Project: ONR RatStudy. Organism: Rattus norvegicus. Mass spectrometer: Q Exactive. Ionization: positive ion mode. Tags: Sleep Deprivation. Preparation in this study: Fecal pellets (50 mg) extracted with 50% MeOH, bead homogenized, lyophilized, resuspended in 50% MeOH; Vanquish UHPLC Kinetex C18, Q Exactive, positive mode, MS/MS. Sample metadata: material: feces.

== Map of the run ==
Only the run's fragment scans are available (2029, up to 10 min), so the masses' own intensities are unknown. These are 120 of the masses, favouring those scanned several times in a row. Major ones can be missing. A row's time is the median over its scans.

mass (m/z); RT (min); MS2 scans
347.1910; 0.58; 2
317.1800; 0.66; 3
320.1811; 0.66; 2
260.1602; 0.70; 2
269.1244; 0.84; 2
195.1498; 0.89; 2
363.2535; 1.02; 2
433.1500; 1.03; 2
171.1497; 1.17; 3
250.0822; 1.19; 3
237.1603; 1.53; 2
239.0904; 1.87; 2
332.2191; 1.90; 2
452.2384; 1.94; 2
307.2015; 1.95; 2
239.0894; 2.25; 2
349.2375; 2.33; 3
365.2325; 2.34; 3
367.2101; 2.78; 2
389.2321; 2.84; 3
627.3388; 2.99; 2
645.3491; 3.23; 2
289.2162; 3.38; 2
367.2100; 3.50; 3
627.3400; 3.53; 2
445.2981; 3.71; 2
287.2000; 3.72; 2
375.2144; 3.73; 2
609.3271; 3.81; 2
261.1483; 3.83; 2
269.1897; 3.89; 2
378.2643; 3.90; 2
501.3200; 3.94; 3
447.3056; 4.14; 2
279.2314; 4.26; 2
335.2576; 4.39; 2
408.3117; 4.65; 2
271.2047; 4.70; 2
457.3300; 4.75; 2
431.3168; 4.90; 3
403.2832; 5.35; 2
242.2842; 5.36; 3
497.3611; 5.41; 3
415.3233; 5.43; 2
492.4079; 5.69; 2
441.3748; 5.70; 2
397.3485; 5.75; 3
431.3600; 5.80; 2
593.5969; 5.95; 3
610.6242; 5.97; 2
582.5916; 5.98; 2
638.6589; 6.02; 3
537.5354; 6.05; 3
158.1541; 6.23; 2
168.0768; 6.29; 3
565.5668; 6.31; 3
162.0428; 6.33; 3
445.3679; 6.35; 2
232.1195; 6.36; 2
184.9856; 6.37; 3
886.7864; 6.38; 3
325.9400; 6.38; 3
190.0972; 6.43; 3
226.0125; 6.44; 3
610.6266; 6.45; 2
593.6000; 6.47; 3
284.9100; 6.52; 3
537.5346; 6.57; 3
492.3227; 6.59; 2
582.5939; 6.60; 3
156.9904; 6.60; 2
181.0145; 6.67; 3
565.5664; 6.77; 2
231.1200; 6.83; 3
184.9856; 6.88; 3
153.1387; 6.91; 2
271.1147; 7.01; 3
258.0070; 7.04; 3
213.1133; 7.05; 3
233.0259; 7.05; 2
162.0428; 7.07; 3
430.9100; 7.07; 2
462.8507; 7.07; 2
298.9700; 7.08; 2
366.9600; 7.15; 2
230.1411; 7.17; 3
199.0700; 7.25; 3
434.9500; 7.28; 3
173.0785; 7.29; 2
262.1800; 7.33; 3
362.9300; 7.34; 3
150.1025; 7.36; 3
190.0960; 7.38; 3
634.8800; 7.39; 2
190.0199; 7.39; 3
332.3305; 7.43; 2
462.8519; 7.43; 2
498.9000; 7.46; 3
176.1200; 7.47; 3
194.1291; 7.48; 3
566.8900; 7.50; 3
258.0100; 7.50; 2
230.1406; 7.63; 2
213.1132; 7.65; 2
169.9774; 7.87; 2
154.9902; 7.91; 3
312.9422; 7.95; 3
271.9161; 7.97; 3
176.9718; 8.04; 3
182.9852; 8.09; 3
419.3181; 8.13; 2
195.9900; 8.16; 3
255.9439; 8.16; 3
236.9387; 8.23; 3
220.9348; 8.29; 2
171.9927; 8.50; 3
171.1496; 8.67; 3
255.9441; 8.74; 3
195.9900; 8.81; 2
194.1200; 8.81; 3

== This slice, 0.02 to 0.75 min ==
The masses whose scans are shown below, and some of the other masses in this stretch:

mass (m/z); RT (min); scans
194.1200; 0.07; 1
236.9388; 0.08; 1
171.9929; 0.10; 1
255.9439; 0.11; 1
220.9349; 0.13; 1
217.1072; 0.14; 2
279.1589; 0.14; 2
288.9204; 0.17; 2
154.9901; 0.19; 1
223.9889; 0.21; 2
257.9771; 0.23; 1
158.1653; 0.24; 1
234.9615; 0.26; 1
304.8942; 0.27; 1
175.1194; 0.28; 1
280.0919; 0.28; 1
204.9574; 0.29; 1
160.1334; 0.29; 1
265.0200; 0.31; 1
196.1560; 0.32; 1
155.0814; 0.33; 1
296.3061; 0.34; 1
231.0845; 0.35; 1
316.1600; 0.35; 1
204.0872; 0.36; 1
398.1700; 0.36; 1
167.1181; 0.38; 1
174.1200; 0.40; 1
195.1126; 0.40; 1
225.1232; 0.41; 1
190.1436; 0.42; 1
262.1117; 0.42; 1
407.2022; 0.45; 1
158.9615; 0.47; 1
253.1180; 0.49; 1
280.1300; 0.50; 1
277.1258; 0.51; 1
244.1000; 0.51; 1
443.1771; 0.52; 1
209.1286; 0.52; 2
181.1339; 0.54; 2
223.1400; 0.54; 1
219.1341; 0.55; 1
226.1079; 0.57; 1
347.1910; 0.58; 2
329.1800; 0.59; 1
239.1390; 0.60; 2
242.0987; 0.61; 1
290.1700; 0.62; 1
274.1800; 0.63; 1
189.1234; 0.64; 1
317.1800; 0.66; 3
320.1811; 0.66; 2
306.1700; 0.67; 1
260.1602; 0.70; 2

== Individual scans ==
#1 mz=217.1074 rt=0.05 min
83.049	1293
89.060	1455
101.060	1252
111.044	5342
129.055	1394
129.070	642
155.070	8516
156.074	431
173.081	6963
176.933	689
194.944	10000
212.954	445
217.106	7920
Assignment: The ion is C10H17O5+. A better scan would help confirm this.
Fragment ions: 217.106 C10H17O5+ precursor | 173.081 C8H13O4+ | 155.070 C8H11O3+ | 129.055 C6H9O3+ | 111.044 C6H7O2+ | 101.060 C5H9O2+ | 89.060 C4H9O2+ | 83.049 C5H7O+

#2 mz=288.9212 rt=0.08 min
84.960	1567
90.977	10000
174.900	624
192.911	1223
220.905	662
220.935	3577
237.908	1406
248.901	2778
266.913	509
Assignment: Reads as inorganic or metal-containing ion.

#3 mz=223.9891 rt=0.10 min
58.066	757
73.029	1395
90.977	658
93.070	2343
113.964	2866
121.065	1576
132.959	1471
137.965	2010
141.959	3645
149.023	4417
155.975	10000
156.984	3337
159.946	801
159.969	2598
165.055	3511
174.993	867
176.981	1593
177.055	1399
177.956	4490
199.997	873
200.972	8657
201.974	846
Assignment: Reads as inorganic or metal-containing ion.

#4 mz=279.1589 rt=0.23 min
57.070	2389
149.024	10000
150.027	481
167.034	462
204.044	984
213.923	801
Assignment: Ion C16H23O4+, likely [M+H]+ of C16H22O4; structure open. Class: Benzene and substituted derivatives.
Fragment ions: 167.034 C8H7O4+ | 149.024 C8H5O3+ | 57.070 C4H9+

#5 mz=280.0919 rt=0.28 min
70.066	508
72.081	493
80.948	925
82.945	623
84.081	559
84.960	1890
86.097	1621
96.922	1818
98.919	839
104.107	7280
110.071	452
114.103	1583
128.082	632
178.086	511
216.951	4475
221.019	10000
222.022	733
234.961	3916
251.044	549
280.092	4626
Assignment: [M+Na]+ of C8H20NO6P, probably Glycero-3-phosphocholine, C[N+](C)(C)CCOP(=O)([O-])OCC(O)CO. Class: Glycerophospholipids. This ion alone may not settle the call.
Fragment ions: 280.092 C8H20NNaO6P+ precursor | 221.019 C5H11NaO6P+ from *CCOP(=O)([O-])OCC(O)CO | 104.107 C5H14NO+ choline | 86.097 C5H12N+ | 84.081 C5H10N+ | 72.081 C4H10N+ | 70.066 C4H8N+

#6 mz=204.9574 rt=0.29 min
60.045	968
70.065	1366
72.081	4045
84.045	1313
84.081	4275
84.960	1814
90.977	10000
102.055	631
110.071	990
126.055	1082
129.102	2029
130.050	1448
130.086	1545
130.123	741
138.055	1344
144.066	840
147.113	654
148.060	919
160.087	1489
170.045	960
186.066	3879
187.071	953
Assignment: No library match. No formula scored well.

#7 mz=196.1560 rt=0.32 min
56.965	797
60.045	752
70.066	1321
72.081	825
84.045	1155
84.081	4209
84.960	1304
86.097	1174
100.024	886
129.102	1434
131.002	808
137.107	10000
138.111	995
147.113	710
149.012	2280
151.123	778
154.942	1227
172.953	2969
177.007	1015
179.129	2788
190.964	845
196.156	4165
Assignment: Ion C9H18N5+, likely [M+H]+ of C9H17N5; structure open. A better scan would help confirm this.
Fragment ions: 196.156 C9H18N5+ precursor | 179.129 C9H15N4+ | 137.107 C8H13N2+ | 86.097 C5H12N+ | 84.081 C5H10N+ | 72.081 C4H10N+ | 70.066 C4H8N+

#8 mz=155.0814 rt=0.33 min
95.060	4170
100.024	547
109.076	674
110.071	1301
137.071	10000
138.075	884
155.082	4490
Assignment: Ion C7H11N2O2+, likely [M+H]+ of C7H10N2O2; structure open.
Fragment ions: 155.082 C7H11N2O2+ precursor | 137.071 C7H9N2O+ | 109.076 C6H9N2+ | 95.060 C5H7N2+
Chance of each structure for C7H10N2O2 [M+H]+: 0.10 3-(1-methylimidazol-4-yl)propanoic acid, Cn1cnc(CCC(=O)O)c1 | 0.90 something else

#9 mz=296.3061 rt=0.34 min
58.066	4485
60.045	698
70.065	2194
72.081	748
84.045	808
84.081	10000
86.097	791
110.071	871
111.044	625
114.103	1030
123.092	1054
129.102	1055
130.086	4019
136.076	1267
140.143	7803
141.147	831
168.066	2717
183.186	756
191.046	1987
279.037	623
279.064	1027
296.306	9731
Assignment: The ion is C18H38N3+.
Fragment ions: 296.306 C18H38N3+ precursor | 183.186 C11H23N2+ | 140.143 C9H18N+ | 123.092 C7H11N2+ | 114.103 C5H12N3+ | 86.097 C5H12N+ | 84.081 C5H10N+ | 72.081 C4H10N+ | 70.065 C4H8N+ | 58.066 C3H8N+

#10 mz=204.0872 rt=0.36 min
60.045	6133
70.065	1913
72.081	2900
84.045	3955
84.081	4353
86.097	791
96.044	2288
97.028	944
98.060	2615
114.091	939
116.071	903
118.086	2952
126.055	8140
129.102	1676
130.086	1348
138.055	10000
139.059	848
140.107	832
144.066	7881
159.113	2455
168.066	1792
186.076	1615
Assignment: The ion is C8H14NO5+. Class: Organooxygen compounds.
Fragment ions: 186.076 C8H12NO4+ | 168.066 C8H10NO3+ | 144.066 C6H10NO3+ | 138.055 C7H8NO2+ | 130.086 C6H12NO2+ | 126.055 C6H8NO2+ | 118.086 C5H12NO2+ | 116.071 C5H10NO2+ | 114.091 C6H12NO+ | 98.060 C5H8NO+ | 97.028 C5H5O2+ | 96.044 C5H6NO+ | 86.097 C5H12N+ | 84.081 C5H10N+ | 84.045 C4H6NO+ | 72.081 C4H10N+ | 70.065 C4H8N+ | 60.045 C2H6NO+

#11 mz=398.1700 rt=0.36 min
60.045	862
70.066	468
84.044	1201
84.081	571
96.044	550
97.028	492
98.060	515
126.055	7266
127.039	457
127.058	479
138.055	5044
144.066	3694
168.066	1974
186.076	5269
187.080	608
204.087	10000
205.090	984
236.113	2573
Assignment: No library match. No formula scored well. Small ions: 144.066 C6H10NO3+, 84.081 C5H10N+, 84.044 C4H6NO+, 60.045 C2H6NO+.

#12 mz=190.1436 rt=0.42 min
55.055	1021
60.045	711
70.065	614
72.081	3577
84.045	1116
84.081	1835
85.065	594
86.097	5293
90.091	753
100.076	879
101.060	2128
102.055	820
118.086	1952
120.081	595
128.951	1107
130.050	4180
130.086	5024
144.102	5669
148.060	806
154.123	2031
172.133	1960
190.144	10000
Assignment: Ion C9H20NO3+, likely [M+H]+ of C9H19NO3; structure open.
Fragment ions: 190.144 C9H20NO3+ precursor | 172.133 C9H18NO2+ | 154.123 C9H16NO+ | 144.102 C7H14NO2+ | 130.086 C6H12NO2+ | 120.081 C8H10N+ | 118.086 C5H12NO2+ | 102.055 C4H8NO2+ | 101.060 C5H9O2+ | 100.076 C5H10NO+ | 90.091 C4H12NO+ | 86.097 C5H12N+ | 85.065 C5H9O+ | 84.081 C5H10N+ | 84.045 C4H6NO+ | 72.081 C4H10N+ | 70.065 C4H8N+ | 60.045 C2H6NO+ | 55.055 C4H7+

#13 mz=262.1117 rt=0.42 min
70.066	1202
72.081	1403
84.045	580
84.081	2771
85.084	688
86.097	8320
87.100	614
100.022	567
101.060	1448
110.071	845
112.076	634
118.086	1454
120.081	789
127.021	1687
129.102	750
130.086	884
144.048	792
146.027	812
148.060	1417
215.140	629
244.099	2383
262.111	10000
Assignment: Ion formula probably C11H20NO4S+. A better scan would help confirm this.
Fragment ions: 262.111 C11H20NO4S+ precursor | 244.099 C11H18NO3S+ | 148.060 C5H10NO4+ | 146.027 C5H8NO2S+ | 144.048 C6H10NOS+ | 130.086 C6H12NO2+ | 127.021 C6H7OS+ | 120.081 C8H10N+ | 118.086 C5H12NO2+ | 112.076 C6H10NO+ | 101.060 C5H9O2+ | 100.022 C4H6NS+ | 86.097 C5H12N+ | 84.081 C5H10N+ | 84.045 C4H6NO+ | 72.081 C4H10N+ | 70.066 C4H8N+

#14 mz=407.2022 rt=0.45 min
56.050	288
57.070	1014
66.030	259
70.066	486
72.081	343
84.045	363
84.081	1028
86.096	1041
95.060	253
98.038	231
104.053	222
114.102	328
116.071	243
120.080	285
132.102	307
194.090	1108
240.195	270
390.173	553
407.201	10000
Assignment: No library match. Ranked ion formulas (unconfirmed): C16H28N6NaO5+ 0.20. Small ions: 120.080 C8H10N+, 116.071 C5H10NO2+, 95.060 C5H7N2+, 86.096 C5H12N+, 84.081 C5H10N+, 84.045 C4H6NO+, 72.081 C4H10N+, 70.066 C4H8N+, 57.070 C4H9+, 56.050 C3H6N+.

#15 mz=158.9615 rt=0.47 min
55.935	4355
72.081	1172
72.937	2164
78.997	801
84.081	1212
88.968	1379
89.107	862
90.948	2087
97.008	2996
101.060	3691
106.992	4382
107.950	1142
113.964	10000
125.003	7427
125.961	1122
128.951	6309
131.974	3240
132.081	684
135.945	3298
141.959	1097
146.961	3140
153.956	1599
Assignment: Reads as salt cluster ion.

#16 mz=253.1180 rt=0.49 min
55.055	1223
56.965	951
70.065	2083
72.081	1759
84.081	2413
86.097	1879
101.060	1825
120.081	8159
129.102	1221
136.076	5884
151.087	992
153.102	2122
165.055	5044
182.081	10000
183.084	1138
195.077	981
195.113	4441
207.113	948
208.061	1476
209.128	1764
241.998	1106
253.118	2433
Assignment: Ion C12H17N2O4+, likely [M+H]+ of C12H16N2O4; structure open.
Fragment ions: 253.118 C12H17N2O4+ precursor | 209.128 C11H17N2O2+ | 208.061 C10H10NO4+ | 207.113 C11H15N2O2+ | 195.113 C10H15N2O2+ | 195.077 C9H11N2O3+ | 182.081 C9H12NO3+ | 165.055 C9H9O3+ | 153.102 C8H13N2O+ | 151.087 C8H11N2O+ | 136.076 C8H10NO+ | 129.102 C6H13N2O+ | 120.081 C8H10N+ | 101.060 C5H9O2+ | 86.097 C5H12N+ | 84.081 C5H10N+ | 72.081 C4H10N+ | 70.065 C4H8N+ | 55.055 C4H7+

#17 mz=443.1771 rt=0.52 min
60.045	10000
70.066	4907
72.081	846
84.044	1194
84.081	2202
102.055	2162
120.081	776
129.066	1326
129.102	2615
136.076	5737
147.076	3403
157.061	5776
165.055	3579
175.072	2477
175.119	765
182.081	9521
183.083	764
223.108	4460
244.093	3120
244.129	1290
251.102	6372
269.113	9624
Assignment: Ion C18H27N4O9+, likely [M+H]+ of C18H26N4O9; structure open. Class: Polypeptides.
Fragment ions: 269.113 C12H17N2O5+ | 251.102 C12H15N2O4+ | 244.129 C10H18N3O4+ | 244.093 C9H14N3O5+ | 223.108 C11H15N2O3+ | 182.081 C9H12NO3+ | 175.119 C6H15N4O2+ | 175.072 C6H11N2O4+ | 165.055 C9H9O3+ | 157.061 C6H9N2O3+ | 147.076 C5H11N2O3+ | 136.076 C8H10NO+ | 129.102 C6H13N2O+ | 129.066 C5H9N2O2+ | 120.081 C8H10N+ | 102.055 C4H8NO2+ | 84.081 C5H10N+ | 84.044 C4H6NO+ | 72.081 C4H10N+ | 70.066 C4H8N+ | 60.045 C2H6NO+
Chance of each structure for C18H26N4O9 [M+H]+: 0.21 NC(CO)C(=O)NC(CO)C(=O)NC(CO)C(=O)NC(Cc1ccc(O)cc1)C(=O)O (in silico) | 0.79 something else

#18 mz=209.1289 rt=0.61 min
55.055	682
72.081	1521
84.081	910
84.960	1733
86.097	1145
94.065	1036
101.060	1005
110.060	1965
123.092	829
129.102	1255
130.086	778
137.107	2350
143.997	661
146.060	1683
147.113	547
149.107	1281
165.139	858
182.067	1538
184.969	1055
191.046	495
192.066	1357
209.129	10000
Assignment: Ion formula probably C11H17N2O2+.
Fragment ions: 209.129 C11H17N2O2+ precursor | 165.139 C10H17N2+ | 149.107 C9H13N2+ | 146.060 C9H8NO+ | 137.107 C8H13N2+ | 130.086 C6H12NO2+ | 129.102 C6H13N2O+ | 123.092 C7H11N2+ | 110.060 C6H8NO+ | 101.060 C5H9O2+ | 94.065 C6H8N+ | 86.097 C5H12N+ | 84.081 C5H10N+ | 72.081 C4H10N+ | 55.055 C4H7+

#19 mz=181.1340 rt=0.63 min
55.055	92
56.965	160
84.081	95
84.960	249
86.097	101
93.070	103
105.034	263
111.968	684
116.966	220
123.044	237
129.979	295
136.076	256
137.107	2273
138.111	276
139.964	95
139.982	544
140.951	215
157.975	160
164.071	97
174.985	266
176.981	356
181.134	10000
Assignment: Ion formula probably C10H17N2O+. A better scan would help confirm this.

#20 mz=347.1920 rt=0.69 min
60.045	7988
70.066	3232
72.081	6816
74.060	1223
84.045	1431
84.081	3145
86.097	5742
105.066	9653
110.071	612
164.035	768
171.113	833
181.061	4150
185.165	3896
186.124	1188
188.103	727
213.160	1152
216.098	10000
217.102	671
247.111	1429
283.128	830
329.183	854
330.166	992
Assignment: Tentatively Ser-Gln-Ile, CCC(C)C(NC(=O)C(CCC(N)=O)NC(=O)C(N)CO)C(=O)O or a related isomer (C14H26N4O6, [M+H]+). Class: Carboxylic acids and derivatives.
Fragment ions: 330.166 C14H24N3O6+ | 329.183 C14H25N4O5+ | 283.128 C13H19N2O5+ | 216.098 C8H14N3O4+ | 213.160 C11H21N2O2+ | 188.103 C7H14N3O3+ | 186.124 C8H16N3O2+ | 185.165 C10H21N2O+ | 181.061 C8H9N2O3+ | 171.113 C8H15N2O2+ | 164.035 C8H6NO3+ | 110.071 C5H8N3+ | 105.066 C3H9N2O2+ | 86.097 C5H12N+ | 84.081 C5H10N+ | 84.045 C4H6NO+ | 74.060 C3H8NO+ | 72.081 C4H10N+ | 70.066 C4H8N+ | 60.045 C2H6NO+
Chance of each structure for C14H26N4O6 [M+H]+: 0.13 Ser-Gln-Ile, CCC(C)C(NC(=O)C(CCC(N)=O)NC(=O)C(N)CO)C(=O)O | 0.10 Ser-Gln-Leu, CC(C)CC(NC(=O)C(CCC(N)=O)NC(=O)C(N)CO)C(=O)O | 0.77 something else

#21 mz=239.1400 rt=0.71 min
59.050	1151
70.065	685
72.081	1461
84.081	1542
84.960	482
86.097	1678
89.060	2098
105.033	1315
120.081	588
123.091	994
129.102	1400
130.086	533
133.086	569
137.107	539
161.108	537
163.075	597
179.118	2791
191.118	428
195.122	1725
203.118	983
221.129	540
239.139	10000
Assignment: Ion formula probably C12H19N2O3+. A better scan would help confirm this.
Fragment ions: 239.139 C12H19N2O3+ precursor | 221.129 C12H17N2O2+ | 203.118 C12H15N2O+ | 191.118 C11H15N2O+ | 179.118 C10H15N2O+ | 163.075 C10H11O2+ | 161.108 C10H13N2+ | 137.107 C8H13N2+ | 130.086 C6H12NO2+ | 129.102 C6H13N2O+ | 123.091 C7H11N2+ | 120.081 C8H10N+ | 105.033 C7H5O+ | 86.097 C5H12N+ | 84.081 C5H10N+ | 72.081 C4H10N+ | 70.065 C4H8N+ | 59.050 C3H7O+

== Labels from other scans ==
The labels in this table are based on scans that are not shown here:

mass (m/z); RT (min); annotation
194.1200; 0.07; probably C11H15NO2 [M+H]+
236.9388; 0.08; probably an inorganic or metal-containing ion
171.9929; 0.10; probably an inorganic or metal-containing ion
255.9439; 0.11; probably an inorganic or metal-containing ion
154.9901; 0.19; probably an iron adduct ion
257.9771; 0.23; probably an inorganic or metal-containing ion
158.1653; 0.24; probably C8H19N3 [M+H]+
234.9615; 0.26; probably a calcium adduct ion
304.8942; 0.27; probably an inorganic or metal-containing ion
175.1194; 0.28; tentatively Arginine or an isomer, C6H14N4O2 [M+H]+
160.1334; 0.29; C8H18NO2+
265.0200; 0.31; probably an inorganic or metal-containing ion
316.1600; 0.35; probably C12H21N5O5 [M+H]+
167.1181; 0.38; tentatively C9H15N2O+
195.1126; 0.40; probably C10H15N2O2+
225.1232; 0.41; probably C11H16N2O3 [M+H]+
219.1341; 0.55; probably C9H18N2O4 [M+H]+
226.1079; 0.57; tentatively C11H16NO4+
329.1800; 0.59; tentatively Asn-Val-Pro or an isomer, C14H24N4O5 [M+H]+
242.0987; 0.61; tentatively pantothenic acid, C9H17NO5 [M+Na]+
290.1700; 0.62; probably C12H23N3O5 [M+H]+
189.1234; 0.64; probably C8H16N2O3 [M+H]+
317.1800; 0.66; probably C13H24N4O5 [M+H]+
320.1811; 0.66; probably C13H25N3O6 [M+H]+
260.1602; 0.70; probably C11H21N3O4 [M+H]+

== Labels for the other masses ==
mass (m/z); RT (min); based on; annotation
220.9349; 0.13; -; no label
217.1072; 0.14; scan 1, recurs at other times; probably C10H17O5+ (perhaps background, or a peak's tail)
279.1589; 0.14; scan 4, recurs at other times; probably C16H22O4 [M+H]+ (perhaps background, or a peak's tail)
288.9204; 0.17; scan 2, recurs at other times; probably an inorganic or metal-containing ion (perhaps background, or a peak's tail)
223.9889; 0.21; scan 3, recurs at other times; probably an inorganic or metal-containing ion (perhaps background, or a peak's tail)
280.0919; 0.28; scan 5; likely Glycero-3-phosphocholine, C8H20NO6P [M+Na]+
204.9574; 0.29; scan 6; no label
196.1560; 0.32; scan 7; probably C9H17N5 [M+H]+
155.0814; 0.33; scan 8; probably C7H10N2O2 [M+H]+
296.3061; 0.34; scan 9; C18H38N3+
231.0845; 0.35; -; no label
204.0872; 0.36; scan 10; C8H14NO5+
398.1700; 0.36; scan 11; no label
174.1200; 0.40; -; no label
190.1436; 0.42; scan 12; probably C9H19NO3 [M+H]+
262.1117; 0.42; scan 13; tentatively C11H20NO4S+
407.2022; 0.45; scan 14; no label
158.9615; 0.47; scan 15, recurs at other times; probably a salt cluster ion (perhaps background, or a peak's tail)
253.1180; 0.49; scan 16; probably C12H16N2O4 [M+H]+
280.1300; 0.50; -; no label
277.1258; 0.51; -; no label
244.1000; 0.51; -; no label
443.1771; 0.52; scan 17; probably C18H26N4O9 [M+H]+
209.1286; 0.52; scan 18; tentatively C11H17N2O2+
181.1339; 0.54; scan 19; tentatively C10H17N2O+
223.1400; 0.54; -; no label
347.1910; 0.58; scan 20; tentatively Ser-Gln-Ile or an isomer, C14H26N4O6 [M+H]+
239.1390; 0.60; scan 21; tentatively C12H19N2O3+
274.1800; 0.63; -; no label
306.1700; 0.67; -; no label